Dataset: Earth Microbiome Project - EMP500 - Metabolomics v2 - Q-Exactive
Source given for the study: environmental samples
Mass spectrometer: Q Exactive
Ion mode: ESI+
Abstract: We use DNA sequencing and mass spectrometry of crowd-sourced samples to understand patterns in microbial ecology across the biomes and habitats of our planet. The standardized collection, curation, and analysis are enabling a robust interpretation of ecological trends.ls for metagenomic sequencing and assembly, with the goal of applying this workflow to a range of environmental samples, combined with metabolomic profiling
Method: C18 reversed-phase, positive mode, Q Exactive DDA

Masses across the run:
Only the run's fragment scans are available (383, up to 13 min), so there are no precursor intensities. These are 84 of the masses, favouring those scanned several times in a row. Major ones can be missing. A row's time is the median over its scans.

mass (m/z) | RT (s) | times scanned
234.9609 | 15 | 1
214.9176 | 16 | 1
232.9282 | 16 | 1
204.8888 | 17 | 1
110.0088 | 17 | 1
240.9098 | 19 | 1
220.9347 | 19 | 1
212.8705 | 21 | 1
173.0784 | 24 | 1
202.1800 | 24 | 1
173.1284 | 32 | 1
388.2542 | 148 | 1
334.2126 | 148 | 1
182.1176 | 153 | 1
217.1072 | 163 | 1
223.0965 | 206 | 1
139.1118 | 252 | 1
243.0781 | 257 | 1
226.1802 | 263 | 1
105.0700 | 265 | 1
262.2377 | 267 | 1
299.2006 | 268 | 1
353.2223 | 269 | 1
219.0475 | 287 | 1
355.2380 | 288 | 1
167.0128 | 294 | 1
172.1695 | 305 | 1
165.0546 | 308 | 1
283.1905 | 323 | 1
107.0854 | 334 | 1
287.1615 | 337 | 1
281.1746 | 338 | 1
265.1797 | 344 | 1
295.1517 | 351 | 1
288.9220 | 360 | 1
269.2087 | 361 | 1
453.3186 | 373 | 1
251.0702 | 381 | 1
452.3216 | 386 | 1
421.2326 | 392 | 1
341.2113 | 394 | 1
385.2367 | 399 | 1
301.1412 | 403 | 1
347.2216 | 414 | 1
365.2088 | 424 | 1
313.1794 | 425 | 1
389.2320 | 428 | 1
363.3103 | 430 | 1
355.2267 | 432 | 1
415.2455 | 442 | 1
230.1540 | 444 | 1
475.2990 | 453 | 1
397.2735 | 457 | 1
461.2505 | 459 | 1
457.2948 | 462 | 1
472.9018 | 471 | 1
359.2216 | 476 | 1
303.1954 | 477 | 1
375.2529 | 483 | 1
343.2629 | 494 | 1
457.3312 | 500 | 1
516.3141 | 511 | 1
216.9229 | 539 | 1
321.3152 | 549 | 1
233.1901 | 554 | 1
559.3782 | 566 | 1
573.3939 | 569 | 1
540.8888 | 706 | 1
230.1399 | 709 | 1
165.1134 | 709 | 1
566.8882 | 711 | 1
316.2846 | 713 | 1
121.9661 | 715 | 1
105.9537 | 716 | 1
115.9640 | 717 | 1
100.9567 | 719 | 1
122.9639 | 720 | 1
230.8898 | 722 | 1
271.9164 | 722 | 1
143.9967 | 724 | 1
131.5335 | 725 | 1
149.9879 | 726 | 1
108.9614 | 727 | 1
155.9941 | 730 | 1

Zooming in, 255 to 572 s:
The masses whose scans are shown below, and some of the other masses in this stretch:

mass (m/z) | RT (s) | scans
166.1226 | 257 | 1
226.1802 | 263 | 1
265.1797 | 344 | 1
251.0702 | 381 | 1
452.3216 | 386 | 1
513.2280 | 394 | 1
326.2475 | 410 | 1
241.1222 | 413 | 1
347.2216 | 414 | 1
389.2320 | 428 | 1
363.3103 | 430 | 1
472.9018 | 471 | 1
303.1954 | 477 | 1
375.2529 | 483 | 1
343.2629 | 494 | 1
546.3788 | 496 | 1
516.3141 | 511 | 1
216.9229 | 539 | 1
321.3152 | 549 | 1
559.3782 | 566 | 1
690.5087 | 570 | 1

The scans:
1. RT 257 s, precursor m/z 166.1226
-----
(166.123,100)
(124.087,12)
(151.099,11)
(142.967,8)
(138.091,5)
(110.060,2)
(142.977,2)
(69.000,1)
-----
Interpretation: Best ion formula, uncertain: C10H16NO+.

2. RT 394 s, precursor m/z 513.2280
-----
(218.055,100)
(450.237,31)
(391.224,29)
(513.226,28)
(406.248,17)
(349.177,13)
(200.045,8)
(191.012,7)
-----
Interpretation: Formula candidates: C27H38NaO6S+ 0.24. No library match.

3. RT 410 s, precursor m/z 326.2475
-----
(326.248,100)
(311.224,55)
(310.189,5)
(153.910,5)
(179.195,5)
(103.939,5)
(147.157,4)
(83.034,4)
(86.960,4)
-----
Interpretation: Formula candidates: C22H32NO+ 0.39. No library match.

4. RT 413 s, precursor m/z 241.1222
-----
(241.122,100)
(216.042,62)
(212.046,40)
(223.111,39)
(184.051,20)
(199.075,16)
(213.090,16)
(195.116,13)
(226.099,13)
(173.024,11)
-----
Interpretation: Best ion formula, uncertain: C16H17O2+.

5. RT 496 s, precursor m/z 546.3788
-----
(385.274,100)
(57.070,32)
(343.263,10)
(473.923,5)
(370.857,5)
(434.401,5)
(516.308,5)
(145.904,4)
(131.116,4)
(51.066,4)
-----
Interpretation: Likely formula C32H48O6 ([M+NH4]+, ion C32H52NO6+). (p = 0.90).
Annotated peaks:
- 385.274 C25H37O3+ loss of C7H15NO3
- 343.263 C23H35O2+
- 57.070 C4H9+

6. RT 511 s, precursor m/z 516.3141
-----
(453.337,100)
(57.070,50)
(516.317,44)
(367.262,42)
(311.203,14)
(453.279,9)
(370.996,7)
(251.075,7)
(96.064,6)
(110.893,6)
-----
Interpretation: Low-mass fragments fit 57.070 C4H9+. Formula candidates: C30H46NO4S+ 0.31. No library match.

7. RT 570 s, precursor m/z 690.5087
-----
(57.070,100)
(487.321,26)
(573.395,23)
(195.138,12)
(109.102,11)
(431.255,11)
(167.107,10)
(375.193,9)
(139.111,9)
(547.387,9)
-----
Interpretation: Low-mass fragments fit 109.102 C8H13+, 57.070 C4H9+. No formula scored well. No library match.

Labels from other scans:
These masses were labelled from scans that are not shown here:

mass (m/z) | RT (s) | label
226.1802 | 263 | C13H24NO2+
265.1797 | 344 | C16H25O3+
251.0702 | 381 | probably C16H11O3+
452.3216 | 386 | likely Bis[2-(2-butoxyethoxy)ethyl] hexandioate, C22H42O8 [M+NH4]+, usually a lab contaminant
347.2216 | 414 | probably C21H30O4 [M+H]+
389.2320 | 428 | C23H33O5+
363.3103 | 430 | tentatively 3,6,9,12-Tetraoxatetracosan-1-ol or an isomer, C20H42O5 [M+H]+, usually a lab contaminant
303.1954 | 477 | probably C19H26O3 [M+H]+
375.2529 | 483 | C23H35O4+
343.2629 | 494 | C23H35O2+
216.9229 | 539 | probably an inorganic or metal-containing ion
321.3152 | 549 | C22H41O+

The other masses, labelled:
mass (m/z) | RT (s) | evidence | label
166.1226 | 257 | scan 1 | tentatively C10H16NO+
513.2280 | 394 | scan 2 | no label
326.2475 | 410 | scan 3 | no label
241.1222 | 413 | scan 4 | tentatively C16H17O2+
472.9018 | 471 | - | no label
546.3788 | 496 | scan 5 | probably C32H48O6 [M+NH4]+
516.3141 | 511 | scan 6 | no label
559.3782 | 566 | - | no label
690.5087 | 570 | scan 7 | no label